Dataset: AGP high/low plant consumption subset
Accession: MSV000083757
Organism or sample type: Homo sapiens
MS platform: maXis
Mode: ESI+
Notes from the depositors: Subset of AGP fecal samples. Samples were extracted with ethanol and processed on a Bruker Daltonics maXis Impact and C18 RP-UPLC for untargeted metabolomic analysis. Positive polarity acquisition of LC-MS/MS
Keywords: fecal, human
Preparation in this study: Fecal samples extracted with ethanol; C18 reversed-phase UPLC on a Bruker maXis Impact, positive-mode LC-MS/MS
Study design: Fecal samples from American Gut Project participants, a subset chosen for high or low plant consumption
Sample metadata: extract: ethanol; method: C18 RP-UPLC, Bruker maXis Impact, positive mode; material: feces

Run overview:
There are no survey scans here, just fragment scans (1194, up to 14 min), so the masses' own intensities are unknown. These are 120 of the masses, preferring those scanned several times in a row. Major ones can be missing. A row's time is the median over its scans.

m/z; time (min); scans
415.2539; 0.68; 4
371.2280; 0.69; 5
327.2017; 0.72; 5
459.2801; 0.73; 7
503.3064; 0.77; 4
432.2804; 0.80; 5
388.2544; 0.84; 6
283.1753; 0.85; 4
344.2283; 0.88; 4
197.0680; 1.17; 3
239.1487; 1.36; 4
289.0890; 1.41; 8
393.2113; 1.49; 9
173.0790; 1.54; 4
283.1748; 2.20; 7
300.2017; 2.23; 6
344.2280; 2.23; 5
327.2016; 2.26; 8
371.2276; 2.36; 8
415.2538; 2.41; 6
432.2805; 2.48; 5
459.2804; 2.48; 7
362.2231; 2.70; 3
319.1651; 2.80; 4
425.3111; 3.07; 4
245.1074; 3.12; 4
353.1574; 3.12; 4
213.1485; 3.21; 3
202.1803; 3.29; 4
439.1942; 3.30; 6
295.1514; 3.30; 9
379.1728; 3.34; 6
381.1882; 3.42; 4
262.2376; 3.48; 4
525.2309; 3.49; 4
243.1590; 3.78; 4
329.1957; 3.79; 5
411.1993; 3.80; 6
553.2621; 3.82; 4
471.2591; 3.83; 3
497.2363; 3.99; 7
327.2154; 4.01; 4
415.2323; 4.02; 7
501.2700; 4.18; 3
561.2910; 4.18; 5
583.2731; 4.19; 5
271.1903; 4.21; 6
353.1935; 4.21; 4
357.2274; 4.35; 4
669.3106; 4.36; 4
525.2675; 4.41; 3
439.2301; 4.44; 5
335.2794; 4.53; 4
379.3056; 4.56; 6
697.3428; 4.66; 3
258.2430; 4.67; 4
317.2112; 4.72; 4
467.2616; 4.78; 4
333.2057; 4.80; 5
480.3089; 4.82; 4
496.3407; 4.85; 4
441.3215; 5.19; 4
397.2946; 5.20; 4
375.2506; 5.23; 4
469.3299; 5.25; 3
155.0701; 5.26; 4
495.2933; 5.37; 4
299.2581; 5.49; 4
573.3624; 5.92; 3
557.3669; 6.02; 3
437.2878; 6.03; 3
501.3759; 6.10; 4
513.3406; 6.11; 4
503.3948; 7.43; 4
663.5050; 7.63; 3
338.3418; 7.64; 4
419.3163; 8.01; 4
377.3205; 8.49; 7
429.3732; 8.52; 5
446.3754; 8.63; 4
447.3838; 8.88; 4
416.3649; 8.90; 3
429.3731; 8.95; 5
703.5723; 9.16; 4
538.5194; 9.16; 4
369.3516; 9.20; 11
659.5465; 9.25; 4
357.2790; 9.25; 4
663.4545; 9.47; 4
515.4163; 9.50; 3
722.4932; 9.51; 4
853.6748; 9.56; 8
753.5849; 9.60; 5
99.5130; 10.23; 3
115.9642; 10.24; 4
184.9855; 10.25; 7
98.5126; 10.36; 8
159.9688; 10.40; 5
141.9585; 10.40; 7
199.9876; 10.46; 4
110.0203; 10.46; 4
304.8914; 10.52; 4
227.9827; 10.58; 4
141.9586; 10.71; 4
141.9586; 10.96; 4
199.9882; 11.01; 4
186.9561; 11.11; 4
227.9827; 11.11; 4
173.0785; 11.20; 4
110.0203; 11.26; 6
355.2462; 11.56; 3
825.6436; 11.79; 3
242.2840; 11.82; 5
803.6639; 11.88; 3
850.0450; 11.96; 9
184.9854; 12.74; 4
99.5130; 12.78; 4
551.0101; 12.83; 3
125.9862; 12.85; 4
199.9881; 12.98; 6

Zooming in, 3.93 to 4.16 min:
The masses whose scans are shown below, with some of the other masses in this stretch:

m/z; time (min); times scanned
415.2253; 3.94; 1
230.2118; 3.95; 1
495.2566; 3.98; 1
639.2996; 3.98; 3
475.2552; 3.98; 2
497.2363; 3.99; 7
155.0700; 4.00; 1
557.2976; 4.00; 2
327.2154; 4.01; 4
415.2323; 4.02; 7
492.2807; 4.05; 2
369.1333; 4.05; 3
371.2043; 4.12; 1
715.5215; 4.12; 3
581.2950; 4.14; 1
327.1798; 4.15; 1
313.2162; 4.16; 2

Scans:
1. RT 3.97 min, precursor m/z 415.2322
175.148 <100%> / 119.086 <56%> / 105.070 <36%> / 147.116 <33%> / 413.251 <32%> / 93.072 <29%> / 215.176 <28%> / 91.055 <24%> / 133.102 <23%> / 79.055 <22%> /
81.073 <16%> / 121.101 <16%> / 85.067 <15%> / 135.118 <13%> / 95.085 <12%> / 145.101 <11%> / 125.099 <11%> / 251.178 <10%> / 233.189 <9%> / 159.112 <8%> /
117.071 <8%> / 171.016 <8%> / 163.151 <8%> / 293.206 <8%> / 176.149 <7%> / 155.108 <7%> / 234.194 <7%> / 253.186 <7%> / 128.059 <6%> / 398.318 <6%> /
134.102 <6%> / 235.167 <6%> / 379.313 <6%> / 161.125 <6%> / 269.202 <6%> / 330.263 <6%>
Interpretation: Likely formula C21H34O8 ([M+H]+, ion C21H35O8+). Estimated probability 0.85.
Peak formulas, by exact mass:
  79.055: C6H7+
  91.055: C7H7+
  95.085: C7H11+
  105.070: C8H9+
  117.071: C9H9+
  119.086: C9H11+
  121.101: C9H13+
  133.102: C10H13+
  135.118: C10H15+
  145.101: C11H13+
  147.116: C11H15+
  175.148: C13H19+
Structure candidates for C21H34O8 [M+H]+, most likely first:
  CC(=O)OC(C)C=CC1=C(C)CC(OC2OC(CO)C(O)C(O)C2O)CC1(C)C (in silico) 11%
  none of these 89%

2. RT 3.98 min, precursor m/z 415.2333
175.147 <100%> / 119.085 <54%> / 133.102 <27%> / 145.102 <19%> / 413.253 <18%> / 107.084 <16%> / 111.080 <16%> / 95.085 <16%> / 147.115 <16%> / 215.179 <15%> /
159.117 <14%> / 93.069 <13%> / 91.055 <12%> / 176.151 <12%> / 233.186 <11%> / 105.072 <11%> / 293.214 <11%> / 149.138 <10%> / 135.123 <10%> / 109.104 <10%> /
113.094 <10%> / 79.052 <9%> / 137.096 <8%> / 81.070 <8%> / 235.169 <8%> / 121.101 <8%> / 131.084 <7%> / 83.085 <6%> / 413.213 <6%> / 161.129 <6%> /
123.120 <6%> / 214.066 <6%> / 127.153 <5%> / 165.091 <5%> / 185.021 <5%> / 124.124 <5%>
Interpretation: Ion formula probably C21H35O8+. A better scan would help confirm this.

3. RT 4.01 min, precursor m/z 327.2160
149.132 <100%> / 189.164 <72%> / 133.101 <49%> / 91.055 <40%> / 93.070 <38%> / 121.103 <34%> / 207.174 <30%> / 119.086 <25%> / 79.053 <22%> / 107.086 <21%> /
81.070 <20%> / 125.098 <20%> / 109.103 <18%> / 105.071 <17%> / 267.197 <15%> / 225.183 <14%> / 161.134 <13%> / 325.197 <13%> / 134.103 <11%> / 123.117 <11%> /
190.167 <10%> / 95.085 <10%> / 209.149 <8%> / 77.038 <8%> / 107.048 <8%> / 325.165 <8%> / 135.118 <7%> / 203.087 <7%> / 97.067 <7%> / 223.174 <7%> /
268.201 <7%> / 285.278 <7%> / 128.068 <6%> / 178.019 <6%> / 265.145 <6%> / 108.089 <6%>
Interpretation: Likely formula C18H30O5 ([M+H]+, ion C18H31O5+). A better scan would help confirm this. Estimated probability 0.81.
Peak formulas, by exact mass:
  77.038: C6H5+
  79.053: C6H7+
  81.070: C6H9+
  91.055: C7H7+
  93.070: C7H9+
  95.085: C7H11+
  107.048: C7H7O+
  107.086: C8H11+
  119.086: C9H11+
  123.117: C9H15+
  133.101: C10H13+
  135.118: C10H15+
  189.164: C14H21+
  207.174: C14H23O+
  265.145: C15H21O4+
  267.197: C16H27O3+ (loss of C2H4O2)

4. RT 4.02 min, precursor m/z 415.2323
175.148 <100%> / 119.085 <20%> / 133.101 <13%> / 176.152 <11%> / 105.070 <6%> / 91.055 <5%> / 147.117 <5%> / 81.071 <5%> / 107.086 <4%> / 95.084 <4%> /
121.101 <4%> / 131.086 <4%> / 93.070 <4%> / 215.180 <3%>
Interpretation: Likely formula C21H34O8 ([M+H]+, ion C21H35O8+). Estimated probability 0.90.
Peak formulas, by exact mass:
  81.071: C6H9+
  91.055: C7H7+
  105.070: C8H9+
  107.086: C8H11+
  119.085: C9H11+
  133.101: C10H13+
  147.117: C11H15+
  175.148: C13H19+
Structure candidates for C21H34O8 [M+H]+, most likely first:
  CC(=O)OC(C)C=CC1=C(C)CC(OC2OC(CO)C(O)C(O)C2O)CC1(C)C (in silico) 11%
  none of these 89%

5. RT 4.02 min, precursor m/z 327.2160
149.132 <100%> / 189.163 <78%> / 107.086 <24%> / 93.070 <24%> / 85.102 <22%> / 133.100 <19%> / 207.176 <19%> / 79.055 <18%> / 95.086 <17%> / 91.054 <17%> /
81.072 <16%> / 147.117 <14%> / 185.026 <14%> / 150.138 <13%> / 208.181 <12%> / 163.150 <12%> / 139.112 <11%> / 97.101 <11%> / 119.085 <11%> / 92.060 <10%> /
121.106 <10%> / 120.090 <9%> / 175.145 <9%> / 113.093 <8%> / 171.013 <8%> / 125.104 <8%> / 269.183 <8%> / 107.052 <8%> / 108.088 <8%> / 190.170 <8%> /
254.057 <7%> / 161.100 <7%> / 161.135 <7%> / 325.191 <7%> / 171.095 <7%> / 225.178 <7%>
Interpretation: Likely formula C18H30O5 ([M+H]+, ion C18H31O5+). Estimated probability 0.92.
Peak formulas, by exact mass:
  79.055: C6H7+
  85.102: C6H13+
  91.054: C7H7+
  93.070: C7H9+
  95.086: C7H11+
  97.101: C7H13+
  107.086: C8H11+
  119.085: C9H11+
  139.112: C9H15O+
  147.117: C11H15+
  149.132: C11H17+
  189.163: C14H21+

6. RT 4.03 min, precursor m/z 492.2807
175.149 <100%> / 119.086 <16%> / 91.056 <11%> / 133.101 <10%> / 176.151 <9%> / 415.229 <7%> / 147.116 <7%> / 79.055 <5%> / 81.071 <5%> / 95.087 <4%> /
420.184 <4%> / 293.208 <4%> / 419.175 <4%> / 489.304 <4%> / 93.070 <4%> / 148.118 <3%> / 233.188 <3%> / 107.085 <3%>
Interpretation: Ion formula probably C23H42NO10+. A better scan would help confirm this. Estimated probability 0.79.
Peak formulas, by exact mass:
  79.055: C6H7+
  81.071: C6H9+
  119.086: C9H11+
  133.101: C10H13+
  147.116: C11H15+
  175.149: C13H19+

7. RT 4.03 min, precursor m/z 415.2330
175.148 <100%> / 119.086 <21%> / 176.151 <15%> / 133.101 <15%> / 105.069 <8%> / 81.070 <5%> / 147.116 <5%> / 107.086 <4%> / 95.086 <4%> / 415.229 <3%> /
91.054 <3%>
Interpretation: Likely formula C21H34O8 ([M+H]+, ion C21H35O8+). Estimated probability 0.90.
Peak formulas, by exact mass:
  81.070: C6H9+
  105.069: C8H9+
  119.086: C9H11+
  133.101: C10H13+
  175.148: C13H19+
  415.229: C21H35O8+ precursor
Structure candidates for C21H34O8 [M+H]+, most likely first:
  CC(=O)OC(C)C=CC1=C(C)CC(OC2OC(CO)C(O)C(O)C2O)CC1(C)C (in silico) 11%
  none of these 89%

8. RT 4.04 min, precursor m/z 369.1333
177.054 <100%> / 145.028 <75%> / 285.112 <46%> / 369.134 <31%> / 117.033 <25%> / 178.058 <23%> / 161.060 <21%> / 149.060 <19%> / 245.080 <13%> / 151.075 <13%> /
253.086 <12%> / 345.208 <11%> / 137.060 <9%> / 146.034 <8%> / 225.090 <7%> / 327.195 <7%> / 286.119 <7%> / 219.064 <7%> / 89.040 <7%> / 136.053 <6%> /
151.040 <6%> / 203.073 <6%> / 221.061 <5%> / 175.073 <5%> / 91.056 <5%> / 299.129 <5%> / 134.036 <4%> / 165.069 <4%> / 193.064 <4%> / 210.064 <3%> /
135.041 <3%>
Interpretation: curcumin, C21H20O6, [M+H]+, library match (level 2). SMILES COc1cc(C=CC(=O)CC(=O)C=Cc2ccc(O)c(OC)c2)ccc1O Alternative with the same formula: COc1cc(C=CC(=O)C=C(O)C=Cc2ccc(O)c(OC)c2)ccc1O. (Phenylpropanoids and polyketides > Diarylheptanoids).
Peak formulas, by exact mass:
  117.033: C8H5O+
  137.060: C8H9O2+
  145.028: C9H5O2+
  149.060: C9H9O2+
  151.040: C8H7O3+
  151.075: C9H11O2+
  161.060: C10H9O2+
  165.069: C13H9+
  177.054: C10H9O3+
  193.064: C14H9O+
  245.080: C14H13O4+
  253.086: C16H13O3+
  285.112: C17H17O4+ (loss of C4H4O2)
  299.129: C18H19O4+ (loss of C3H2O2)
  369.134: C21H21O6+ precursor

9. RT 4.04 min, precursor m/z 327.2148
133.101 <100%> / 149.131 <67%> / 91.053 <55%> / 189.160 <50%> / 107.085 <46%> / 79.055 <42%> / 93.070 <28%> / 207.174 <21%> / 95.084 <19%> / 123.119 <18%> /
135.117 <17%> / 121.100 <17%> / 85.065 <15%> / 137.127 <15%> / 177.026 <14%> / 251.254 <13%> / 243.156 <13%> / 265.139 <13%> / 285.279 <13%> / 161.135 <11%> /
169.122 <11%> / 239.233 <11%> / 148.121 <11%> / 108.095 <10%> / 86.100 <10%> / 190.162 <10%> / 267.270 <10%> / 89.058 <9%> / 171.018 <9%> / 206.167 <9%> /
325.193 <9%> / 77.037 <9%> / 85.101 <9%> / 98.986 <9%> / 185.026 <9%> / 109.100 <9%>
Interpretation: Ion formula C18H31O5+; adduct and structure open. A better scan would help confirm this.

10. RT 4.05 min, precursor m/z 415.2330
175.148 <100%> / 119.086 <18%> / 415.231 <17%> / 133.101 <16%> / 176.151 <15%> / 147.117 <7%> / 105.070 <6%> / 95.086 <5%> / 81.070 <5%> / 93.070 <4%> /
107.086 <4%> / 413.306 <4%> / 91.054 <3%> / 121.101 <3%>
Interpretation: Likely formula C21H34O8 ([M+H]+, ion C21H35O8+). Estimated probability 0.90.
Peak formulas, by exact mass:
  81.070: C6H9+
  95.086: C7H11+
  105.070: C8H9+
  119.086: C9H11+
  133.101: C10H13+
  147.117: C11H15+
  175.148: C13H19+
  415.231: C21H35O8+ precursor
Structure candidates for C21H34O8 [M+H]+, most likely first:
  CC(=O)OC(C)C=CC1=C(C)CC(OC2OC(CO)C(O)C(O)C2O)CC1(C)C (in silico) 11%
  none of these 89%

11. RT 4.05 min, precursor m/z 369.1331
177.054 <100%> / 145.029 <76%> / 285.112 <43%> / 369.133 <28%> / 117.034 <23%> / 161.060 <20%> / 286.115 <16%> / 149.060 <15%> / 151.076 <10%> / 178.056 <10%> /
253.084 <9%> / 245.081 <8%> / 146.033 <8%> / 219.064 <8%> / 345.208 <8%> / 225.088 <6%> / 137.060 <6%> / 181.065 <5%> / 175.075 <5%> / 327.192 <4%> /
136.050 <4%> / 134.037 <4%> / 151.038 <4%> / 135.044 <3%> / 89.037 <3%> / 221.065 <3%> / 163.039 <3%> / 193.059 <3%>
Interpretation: [M+H]+ of curcumin (C21H20O6); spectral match. COc1cc(C=CC(=O)CC(=O)C=Cc2ccc(O)c(OC)c2)ccc1O Alternative with the same formula: COc1cc(C=CC(=O)C=C(O)C=Cc2ccc(O)c(OC)c2)ccc1O. Compound class: Phenylpropanoids and polyketides / Diarylheptanoids.
Peak formulas, by exact mass:
  117.034: C8H5O+
  135.044: C8H7O2+
  137.060: C8H9O2+
  145.029: C9H5O2+
  149.060: C9H9O2+
  151.076: C9H11O2+
  161.060: C10H9O2+
  163.039: C9H7O3+
  177.054: C10H9O3+
  181.065: C13H9O+
  245.081: C14H13O4+
  285.112: C17H17O4+ (loss of C4H4O2)
  369.133: C21H21O6+ precursor

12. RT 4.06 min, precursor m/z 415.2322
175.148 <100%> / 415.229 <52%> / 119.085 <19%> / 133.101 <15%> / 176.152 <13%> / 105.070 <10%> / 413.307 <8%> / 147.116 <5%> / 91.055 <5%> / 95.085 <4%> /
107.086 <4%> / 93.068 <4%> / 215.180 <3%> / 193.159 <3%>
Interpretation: Candidate ion formulas, none certain: C21H35O8+ 0.65. Top candidate: [M+H]+ of C21H34O8. Assuming C21H35O8+: fragment formulas: 175.148 C13H19+, 147.116 C11H15+, 133.101 C10H13+, 119.085 C9H11+, 107.086 C8H11+, 105.070 C8H9+, 95.085 C7H11+, 91.055 C7H7+. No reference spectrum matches.

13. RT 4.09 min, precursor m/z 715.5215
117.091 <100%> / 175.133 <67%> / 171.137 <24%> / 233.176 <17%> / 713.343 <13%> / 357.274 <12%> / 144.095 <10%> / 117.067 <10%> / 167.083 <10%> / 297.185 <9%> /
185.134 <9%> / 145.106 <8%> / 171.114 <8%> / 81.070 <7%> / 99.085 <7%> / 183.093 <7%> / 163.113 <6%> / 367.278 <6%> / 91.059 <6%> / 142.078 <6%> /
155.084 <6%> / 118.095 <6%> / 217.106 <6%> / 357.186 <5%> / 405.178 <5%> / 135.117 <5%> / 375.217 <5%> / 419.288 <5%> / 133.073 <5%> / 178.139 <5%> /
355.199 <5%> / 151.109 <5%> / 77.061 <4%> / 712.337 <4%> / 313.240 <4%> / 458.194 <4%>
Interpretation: Tentatively PPG (12), CC(O)COC(C)COC(C)COC(C)COC(C)COC(C)COC(C)COC(C)COC(C)COC(C)COC(C)COC(C)CO (C36H74O13, [M+H]+). A better scan would help confirm this. Estimated probability 0.57.
Peak formulas, by exact mass:
  77.061: C3H9O2+
  81.070: C6H9+
  117.091: C6H13O2+
  135.117: C10H15+
  175.133: C9H19O3+
  297.185: C20H25O2+
  375.217: C22H31O5+
Structure candidates for C36H74O13 [M+H]+, most likely first:
  PPG (12), CC(O)COC(C)COC(C)COC(C)COC(C)COC(C)COC(C)COC(C)COC(C)COC(C)COC(C)COC(C)CO 57%
  none of these 43%

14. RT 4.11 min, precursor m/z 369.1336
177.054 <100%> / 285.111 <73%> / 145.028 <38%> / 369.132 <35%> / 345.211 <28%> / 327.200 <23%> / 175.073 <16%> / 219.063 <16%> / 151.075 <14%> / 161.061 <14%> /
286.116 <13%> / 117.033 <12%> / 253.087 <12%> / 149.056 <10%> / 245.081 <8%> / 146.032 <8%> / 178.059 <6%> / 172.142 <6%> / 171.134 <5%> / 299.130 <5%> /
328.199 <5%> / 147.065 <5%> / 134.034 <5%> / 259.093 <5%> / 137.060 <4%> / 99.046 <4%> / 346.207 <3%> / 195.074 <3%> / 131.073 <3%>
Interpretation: Ion formula C21H21O6+; adduct and structure open. A better scan would help confirm this.

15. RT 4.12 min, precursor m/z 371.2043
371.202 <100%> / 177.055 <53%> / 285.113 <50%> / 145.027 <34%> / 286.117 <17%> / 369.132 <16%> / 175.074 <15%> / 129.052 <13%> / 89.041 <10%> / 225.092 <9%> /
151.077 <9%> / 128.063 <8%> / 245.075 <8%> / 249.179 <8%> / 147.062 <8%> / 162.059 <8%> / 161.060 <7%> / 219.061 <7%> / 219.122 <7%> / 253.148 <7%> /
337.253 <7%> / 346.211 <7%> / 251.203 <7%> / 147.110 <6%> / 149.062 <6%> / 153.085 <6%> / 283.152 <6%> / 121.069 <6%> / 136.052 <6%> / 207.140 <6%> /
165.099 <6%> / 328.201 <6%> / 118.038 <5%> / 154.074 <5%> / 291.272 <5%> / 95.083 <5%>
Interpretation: No confident formula. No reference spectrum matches.

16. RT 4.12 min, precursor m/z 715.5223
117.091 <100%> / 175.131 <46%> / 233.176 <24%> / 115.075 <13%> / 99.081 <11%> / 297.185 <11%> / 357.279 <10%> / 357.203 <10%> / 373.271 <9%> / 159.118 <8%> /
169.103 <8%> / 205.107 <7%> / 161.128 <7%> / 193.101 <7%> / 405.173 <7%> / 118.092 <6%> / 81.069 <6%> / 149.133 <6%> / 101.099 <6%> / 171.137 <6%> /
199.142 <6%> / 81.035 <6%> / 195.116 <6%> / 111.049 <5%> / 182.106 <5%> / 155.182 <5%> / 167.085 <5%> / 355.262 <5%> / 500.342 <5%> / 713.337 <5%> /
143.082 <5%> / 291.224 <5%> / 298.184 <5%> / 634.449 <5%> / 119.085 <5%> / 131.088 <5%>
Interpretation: Tentatively PPG (12), CC(O)COC(C)COC(C)COC(C)COC(C)COC(C)COC(C)COC(C)COC(C)COC(C)COC(C)COC(C)CO (C36H74O13, [M+H]+). Estimated probability 0.52. Likely class: Organooxygen compounds.
Peak formulas, by exact mass:
  99.081: C6H11O+
  115.075: C6H11O2+
  117.091: C6H13O2+
  149.133: C11H17+
  159.118: C12H15+
  167.085: C13H11+
  193.101: C15H13+
  205.107: C9H17O5+
  233.176: C12H25O4+
  297.185: C20H25O2+
  357.279: C24H37O2+
Structure candidates for C36H74O13 [M+H]+, most likely first:
  PPG (12), CC(O)COC(C)COC(C)COC(C)COC(C)COC(C)COC(C)COC(C)COC(C)COC(C)COC(C)COC(C)CO 52%
  none of these 48%

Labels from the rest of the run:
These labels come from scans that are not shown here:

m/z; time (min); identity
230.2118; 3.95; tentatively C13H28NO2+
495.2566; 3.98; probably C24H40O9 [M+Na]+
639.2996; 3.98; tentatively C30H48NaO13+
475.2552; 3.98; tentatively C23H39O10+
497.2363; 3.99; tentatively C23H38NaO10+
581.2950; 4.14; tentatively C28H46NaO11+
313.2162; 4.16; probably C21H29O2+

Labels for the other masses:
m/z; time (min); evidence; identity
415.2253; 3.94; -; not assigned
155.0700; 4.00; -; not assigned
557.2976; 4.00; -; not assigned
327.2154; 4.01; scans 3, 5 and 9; probably C18H30O5 [M+H]+
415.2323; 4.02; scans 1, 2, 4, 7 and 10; probably C21H34O8 [M+H]+
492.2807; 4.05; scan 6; tentatively C23H42NO10+
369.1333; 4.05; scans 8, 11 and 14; putatively curcumin or an isomer, C21H20O6 [M+H]+
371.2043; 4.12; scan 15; not assigned
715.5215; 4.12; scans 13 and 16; tentatively PPG (12), C36H74O13 [M+H]+, usually a lab contaminant
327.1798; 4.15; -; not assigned